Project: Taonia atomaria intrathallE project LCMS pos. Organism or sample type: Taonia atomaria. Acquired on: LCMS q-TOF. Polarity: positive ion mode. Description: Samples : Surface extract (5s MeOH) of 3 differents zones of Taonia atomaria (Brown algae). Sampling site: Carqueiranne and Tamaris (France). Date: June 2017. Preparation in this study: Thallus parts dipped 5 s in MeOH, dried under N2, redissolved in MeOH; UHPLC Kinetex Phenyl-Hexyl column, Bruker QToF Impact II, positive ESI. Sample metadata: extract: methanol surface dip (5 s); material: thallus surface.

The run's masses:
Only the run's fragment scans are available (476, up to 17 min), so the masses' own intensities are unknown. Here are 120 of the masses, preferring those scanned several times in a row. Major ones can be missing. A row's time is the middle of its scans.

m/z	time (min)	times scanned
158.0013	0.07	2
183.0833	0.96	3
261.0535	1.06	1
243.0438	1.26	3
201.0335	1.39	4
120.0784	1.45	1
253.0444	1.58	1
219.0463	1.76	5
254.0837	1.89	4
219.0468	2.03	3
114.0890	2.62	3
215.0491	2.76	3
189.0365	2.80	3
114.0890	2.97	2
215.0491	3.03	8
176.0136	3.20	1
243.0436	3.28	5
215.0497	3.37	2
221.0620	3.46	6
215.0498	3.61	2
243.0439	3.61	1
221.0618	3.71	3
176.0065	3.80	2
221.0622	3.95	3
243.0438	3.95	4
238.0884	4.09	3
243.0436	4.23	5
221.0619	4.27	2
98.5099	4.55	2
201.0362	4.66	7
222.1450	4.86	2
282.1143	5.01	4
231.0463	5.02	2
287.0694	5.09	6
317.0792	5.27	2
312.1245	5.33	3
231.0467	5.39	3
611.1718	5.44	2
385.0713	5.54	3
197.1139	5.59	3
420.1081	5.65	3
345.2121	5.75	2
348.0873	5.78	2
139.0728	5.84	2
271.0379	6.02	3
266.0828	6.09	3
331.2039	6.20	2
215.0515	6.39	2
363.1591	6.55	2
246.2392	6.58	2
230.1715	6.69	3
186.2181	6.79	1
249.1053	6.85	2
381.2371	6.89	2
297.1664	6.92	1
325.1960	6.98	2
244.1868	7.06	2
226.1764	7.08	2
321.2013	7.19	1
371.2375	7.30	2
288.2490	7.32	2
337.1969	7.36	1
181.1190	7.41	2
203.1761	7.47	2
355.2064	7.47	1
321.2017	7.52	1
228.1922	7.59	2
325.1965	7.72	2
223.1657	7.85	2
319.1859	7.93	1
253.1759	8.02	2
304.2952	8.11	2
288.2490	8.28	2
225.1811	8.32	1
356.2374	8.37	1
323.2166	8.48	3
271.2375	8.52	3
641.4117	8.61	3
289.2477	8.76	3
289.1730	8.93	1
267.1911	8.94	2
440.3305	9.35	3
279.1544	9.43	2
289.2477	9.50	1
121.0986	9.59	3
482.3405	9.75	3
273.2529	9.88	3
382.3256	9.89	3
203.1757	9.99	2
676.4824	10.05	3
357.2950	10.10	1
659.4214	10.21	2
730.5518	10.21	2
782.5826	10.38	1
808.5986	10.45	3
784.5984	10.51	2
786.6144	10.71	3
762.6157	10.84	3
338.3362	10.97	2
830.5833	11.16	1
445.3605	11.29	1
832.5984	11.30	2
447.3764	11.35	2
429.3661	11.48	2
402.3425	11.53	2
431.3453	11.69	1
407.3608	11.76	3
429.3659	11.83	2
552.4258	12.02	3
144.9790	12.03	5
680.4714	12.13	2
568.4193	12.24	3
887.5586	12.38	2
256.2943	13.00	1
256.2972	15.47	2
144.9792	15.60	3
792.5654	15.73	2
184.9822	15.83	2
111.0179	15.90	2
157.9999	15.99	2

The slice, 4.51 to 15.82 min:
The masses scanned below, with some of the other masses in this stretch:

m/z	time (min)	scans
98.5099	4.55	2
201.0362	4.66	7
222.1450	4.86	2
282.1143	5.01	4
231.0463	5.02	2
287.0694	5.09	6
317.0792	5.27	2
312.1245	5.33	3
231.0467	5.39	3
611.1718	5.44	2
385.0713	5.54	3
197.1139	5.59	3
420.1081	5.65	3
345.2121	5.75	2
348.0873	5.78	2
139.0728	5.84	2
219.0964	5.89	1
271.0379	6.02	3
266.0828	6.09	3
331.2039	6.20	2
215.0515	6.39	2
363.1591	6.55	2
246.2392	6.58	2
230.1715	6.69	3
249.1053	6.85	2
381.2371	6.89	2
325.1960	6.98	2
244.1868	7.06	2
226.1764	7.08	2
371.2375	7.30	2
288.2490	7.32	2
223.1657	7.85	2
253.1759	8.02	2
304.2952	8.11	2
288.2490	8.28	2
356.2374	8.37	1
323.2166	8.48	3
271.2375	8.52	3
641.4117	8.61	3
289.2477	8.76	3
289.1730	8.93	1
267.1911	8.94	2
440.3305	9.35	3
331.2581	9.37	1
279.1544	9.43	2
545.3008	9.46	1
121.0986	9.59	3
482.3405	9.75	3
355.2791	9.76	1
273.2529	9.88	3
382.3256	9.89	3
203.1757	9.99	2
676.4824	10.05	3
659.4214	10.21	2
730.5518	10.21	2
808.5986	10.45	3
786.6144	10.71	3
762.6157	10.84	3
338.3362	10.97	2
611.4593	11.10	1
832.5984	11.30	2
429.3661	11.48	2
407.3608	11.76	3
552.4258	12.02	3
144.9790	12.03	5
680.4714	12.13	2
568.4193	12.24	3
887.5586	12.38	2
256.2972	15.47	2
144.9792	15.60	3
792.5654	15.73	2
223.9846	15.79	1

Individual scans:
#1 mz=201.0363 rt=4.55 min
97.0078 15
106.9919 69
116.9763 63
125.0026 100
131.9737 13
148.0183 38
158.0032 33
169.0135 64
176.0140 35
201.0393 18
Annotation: Ion formula probably C8H9O6+. This spectrum alone may not be enough to confirm it. Much of the strong signal is not assigned to this ion.

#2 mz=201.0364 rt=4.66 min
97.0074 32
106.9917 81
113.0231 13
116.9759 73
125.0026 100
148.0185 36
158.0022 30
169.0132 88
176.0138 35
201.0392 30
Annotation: Ion formula probably C8H9O6+. This spectrum alone may not be enough to confirm it. Much of the strong signal is not assigned to this ion.

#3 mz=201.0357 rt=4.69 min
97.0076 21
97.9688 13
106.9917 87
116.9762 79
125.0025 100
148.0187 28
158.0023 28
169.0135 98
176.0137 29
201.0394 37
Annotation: Ion formula probably C8H9O6+. This spectrum alone may not be enough to confirm it. Much of the strong signal is not assigned to this ion.

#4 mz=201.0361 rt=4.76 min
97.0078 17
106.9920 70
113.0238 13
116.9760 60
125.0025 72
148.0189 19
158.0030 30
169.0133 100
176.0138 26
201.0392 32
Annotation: Ion formula probably C8H9O6+. This spectrum alone may not be enough to confirm it. Much of the strong signal is not assigned to this ion.

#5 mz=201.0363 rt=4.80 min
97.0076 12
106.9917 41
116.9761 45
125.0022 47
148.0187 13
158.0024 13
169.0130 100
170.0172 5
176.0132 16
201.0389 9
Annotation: Ion formula probably C8H9O6+. This spectrum alone may not be enough to confirm it. Much of the strong signal is not assigned to this ion.

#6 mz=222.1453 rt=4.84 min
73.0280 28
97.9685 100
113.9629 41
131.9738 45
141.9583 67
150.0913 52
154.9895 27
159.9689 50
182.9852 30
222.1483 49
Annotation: Assigned product ions: 150.0913 C9H12NO+, 73.0280 C3H5O2+. Ion formula probably C13H20NO2+. Much of the strong signal is not assigned to this ion.

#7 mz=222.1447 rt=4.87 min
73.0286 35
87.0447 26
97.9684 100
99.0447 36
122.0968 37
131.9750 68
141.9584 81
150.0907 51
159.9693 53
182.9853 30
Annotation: Fragment formulas: 150.0907 C9H12NO+, 122.0968 C8H12N+. Ion formula probably C13H20NO2+. Much of the strong signal is not assigned to this ion.

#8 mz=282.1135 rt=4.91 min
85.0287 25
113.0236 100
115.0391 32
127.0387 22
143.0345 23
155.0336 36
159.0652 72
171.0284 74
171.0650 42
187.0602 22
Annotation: Ion formula probably C10H20NO8+. This scan alone may not settle the call.

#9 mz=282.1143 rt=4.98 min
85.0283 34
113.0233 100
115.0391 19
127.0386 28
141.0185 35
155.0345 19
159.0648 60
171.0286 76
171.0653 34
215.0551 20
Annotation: Ion C10H20NO8+, likely [M+NH4]+ of C10H16O8; structure open. This scan alone may not settle the call.

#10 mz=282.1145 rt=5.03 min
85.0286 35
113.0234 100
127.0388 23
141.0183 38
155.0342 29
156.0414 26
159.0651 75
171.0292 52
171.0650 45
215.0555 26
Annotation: Ion C10H20NO8+, likely [M+NH4]+ of C10H16O8; structure open. This scan alone may not settle the call.

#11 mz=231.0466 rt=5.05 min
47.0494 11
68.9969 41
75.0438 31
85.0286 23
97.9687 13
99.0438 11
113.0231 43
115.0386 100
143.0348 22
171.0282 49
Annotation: Ion formula probably C9H11O7+. This spectrum alone may not be enough to confirm it.

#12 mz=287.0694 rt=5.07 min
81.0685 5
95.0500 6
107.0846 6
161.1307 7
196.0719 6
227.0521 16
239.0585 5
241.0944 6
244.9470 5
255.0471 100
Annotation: Ion C10H16NaO8+, likely [M+Na]+ of C10H16O8; structure open. This ion alone may not settle the call.

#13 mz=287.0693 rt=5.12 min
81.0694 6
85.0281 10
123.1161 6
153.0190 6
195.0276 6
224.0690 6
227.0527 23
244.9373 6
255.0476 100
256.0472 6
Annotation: Ion C10H16NaO8+, likely [M+Na]+ of C10H16O8; structure open. This ion alone may not settle the call.

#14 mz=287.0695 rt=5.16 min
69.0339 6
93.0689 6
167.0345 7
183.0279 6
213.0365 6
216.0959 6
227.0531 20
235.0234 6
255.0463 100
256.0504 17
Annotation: Ion formula probably C10H16NaO8+. This ion alone may not settle the call.

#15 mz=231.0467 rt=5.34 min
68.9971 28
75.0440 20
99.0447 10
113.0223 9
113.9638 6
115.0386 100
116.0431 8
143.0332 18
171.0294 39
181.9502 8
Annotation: Ion formula probably C9H11O7+. This scan alone may not settle the call.

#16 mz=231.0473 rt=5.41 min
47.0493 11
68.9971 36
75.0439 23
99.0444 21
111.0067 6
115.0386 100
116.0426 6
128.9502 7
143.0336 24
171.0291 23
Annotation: Ion formula probably C9H11O7+. This scan alone may not settle the call.

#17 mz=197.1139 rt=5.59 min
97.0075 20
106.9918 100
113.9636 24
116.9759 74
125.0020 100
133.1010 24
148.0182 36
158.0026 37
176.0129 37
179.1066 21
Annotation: Ion formula probably C11H17O3+. This scan alone may not settle the call. Much of the strong signal is not assigned to this ion.

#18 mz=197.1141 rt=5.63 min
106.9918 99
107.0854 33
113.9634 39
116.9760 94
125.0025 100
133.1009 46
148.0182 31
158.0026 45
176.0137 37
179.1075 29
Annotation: Ion formula probably C11H17O3+. This scan alone may not settle the call. Much of the strong signal is not assigned to this ion.

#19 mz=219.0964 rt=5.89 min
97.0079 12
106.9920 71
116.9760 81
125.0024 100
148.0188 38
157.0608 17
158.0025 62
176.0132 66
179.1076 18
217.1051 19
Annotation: Ion formula probably C11H16NaO3+. This ion alone may not settle the call. Much of the strong signal is not assigned to this ion.

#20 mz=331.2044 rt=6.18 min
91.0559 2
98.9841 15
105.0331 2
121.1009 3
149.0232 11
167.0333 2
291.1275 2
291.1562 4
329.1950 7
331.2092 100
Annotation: Ion formula probably C13H27N6O4+. This spectrum alone may not be enough to confirm it.

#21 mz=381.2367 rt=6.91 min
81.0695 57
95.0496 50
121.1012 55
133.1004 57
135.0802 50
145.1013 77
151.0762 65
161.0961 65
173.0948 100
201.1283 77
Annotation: Ion formula probably C25H33O3+. This scan alone may not settle the call.

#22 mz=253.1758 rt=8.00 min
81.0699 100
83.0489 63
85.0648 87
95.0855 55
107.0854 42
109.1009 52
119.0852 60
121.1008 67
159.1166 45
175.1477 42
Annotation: Ion formula probably C15H25O3+. This scan alone may not settle the call.
Ranked candidates for C15H24O3 [M+H]+: tricinonoic acid, C=C(C=CC(CCC(C)=O)C(C)C)CCC(=O)O 9% | 7-methylidene-10-oxo-4-propan-2-ylundec-5-enoic acid, C=C(C=CC(CCC(=O)O)C(C)C)CCC(C)=O 5% | other 86%

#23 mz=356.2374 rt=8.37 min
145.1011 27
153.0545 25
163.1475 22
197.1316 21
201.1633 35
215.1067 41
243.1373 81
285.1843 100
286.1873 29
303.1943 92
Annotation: Ion formula probably C17H35NNaO5+. This ion alone may not settle the call.

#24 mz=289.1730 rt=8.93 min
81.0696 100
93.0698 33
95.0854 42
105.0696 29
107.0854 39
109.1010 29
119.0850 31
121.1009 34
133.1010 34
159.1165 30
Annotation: Ion formula probably C13H25N2O5+. This spectrum alone may not be enough to confirm it.

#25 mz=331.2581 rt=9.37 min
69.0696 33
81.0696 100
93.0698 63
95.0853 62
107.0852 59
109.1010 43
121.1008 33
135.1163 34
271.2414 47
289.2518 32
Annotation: Assigned product ions: 107.0852 C8H11+, 95.0853 C7H11+, 93.0698 C7H9+, 81.0696 C6H9+. Ion C22H35O2+, likely [M+H]+ of C22H34O2; structure open.

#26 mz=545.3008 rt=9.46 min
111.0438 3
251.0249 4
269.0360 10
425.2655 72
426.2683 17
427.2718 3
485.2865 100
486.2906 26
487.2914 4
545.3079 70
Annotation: Fragment formulas: 485.2865 C27H42NaO6+, 425.2655 C25H38NaO4+. Ion formula probably C29H46NaO8+.
Ranked candidates for C29H46O8 [M+Na]+: COC(=O)CCC(C)C1CCC2C3C(O)C(O)C4CC(OC(C)=O)CCC4(C)C3CC(OC(C)=O)C12C 14% | COCOC1CCC2(C)C(C1)CC(OC(C)=O)C1C2CC(OC(C)=O)C2(C)C1CCC2C1(C)OCCO1 6% | COC(=O)CCC(C)C1CCC2C3C(OC(C)=O)CC4CC(O)CC(O)C4(C)C3CC(OC(C)=O)C12C 5% | COC(=O)CCC(C)C1(O)CCC2C3C(OC(C)=O)CC4(O)CC(OC(C)=O)CCC4(C)C3CCC21C 4% | other 71%

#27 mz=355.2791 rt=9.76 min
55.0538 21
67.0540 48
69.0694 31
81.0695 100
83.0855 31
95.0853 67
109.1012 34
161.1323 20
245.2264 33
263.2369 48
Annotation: Peaks explained: 263.2369 C18H31O+, 245.2264 C18H29+, 109.1012 C8H13+, 95.0853 C7H11+, 81.0695 C6H9+, 67.0540 C5H7+. Ion C21H39O4+, likely [M+H]+ of C21H38O4; structure open.

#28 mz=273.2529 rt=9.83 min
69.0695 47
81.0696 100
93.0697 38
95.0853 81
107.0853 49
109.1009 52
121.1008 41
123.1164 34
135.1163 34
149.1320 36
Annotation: Composition C20H33+; not identified further. This scan alone may not settle the call.

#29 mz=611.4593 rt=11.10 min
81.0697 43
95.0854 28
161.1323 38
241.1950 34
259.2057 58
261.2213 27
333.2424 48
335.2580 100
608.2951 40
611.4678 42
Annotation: Ion formula probably C39H63O5+. This scan alone may not settle the call.

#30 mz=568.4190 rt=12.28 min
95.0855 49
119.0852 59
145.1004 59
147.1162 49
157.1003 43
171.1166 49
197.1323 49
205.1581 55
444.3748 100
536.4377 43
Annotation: Ion formula probably C40H55O2+. The selected precursor is its M+1 isotope peak.

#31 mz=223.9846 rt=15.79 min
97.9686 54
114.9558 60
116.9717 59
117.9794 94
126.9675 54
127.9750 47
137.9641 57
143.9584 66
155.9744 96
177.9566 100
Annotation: Reads as inorganic or metal-containing ion.

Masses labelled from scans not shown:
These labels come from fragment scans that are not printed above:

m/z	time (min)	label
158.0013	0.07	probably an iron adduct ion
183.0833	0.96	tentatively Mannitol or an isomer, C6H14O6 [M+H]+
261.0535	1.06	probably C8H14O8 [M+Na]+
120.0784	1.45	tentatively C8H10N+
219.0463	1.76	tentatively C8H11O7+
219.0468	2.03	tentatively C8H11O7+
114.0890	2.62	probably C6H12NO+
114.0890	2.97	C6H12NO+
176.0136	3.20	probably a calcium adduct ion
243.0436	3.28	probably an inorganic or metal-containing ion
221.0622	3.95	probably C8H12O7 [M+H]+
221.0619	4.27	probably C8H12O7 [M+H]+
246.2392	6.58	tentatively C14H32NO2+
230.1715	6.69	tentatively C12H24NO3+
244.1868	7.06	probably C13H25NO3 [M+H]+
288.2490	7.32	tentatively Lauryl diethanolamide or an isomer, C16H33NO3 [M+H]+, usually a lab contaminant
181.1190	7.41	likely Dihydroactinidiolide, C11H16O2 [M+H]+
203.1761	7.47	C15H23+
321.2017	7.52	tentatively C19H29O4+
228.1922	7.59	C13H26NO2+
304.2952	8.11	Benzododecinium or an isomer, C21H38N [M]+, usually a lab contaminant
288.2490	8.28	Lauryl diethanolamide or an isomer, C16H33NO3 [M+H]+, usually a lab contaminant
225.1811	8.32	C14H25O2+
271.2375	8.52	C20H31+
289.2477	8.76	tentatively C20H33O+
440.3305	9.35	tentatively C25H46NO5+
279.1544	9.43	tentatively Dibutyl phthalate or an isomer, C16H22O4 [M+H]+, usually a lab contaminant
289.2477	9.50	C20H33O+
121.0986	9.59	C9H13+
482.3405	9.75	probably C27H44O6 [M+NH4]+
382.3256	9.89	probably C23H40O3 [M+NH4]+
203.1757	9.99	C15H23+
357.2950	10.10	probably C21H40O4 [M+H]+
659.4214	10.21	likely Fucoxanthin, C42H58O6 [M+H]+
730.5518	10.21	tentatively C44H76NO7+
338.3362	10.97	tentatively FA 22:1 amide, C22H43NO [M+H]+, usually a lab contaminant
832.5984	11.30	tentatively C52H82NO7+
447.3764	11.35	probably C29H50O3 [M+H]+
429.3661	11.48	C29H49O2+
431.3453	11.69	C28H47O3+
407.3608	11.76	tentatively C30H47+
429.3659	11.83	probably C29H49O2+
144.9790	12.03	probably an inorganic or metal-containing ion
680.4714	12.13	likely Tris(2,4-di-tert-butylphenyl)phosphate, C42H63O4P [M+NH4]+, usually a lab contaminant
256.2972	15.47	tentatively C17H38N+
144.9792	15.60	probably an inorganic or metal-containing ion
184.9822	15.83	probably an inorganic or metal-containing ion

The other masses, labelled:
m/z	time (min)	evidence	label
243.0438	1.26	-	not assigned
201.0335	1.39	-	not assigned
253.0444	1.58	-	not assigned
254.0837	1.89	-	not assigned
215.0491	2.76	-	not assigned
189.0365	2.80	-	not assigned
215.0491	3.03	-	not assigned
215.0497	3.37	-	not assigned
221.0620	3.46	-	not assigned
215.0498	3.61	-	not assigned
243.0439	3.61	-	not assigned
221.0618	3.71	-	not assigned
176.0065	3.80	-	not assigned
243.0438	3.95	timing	probably [M+Na]+ of the molecule that gives 221.0622 (C8H12O7)
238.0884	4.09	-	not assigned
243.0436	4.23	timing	probably [M+Na]+ of the molecule that gives 221.0619 (C8H12O7)
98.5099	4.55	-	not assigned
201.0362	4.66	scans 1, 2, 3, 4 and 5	tentatively C8H9O6+ (the spectrum may be mixed)
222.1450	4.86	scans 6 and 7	tentatively C13H20NO2+ (the spectrum may be mixed)
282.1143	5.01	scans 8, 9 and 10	probably C10H16O8 [M+NH4]+
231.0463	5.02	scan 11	tentatively C9H11O7+
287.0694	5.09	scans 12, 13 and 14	probably C10H16O8 [M+Na]+
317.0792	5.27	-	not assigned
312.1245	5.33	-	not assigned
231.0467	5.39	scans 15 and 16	tentatively C9H11O7+
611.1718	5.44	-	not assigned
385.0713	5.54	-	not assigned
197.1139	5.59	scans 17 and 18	tentatively C11H17O3+ (the spectrum may be mixed)
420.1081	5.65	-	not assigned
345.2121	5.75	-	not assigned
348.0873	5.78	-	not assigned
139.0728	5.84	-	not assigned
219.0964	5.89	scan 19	tentatively C11H16NaO3+ (the spectrum may be mixed)
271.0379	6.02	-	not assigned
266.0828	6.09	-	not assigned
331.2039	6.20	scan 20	tentatively C13H27N6O4+
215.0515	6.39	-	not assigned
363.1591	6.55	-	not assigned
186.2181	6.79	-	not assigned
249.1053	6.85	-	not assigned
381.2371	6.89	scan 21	tentatively C25H33O3+
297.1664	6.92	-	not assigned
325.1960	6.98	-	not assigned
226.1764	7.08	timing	probably [M+H-H2O]+ of the molecule that gives 244.1868 (C13H25NO3)
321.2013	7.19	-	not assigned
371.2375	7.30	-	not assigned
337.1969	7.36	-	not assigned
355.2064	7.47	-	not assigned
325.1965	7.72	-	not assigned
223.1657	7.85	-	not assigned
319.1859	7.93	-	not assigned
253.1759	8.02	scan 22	tentatively C15H25O3+
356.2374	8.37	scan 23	tentatively C17H35NNaO5+
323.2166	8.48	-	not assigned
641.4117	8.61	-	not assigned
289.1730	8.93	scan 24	tentatively C13H25N2O5+
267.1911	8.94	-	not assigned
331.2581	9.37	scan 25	probably C22H34O2 [M+H]+
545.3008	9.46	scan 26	tentatively C29H46NaO8+
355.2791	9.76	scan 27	probably C21H38O4 [M+H]+
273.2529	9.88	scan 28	probably C20H33+
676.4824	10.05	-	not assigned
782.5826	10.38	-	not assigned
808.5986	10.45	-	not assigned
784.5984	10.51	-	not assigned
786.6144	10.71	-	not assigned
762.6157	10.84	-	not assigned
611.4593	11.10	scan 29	tentatively C39H63O5+
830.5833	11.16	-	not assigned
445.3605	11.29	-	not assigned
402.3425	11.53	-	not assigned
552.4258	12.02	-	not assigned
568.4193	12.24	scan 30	perhaps an isotope peak of C40H55O2+
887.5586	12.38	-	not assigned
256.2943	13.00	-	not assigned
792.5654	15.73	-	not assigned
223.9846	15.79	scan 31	probably an inorganic or metal-containing ion
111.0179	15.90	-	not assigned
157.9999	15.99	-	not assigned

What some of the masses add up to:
- At 3.95 min, 2 masses probably come from one molecule, C8H12O7: 221.0622 [M+H]+ and 243.0438 [M+Na]+.
- At 4.27 min, 2 masses probably come from one molecule, C8H12O7: 221.0619 [M+H]+ and 243.0436 [M+Na]+.
- At 7.06 min, 2 masses probably come from one molecule, C13H25NO3: 244.1868 [M+H]+ and 226.1764 [M+H-H2O]+.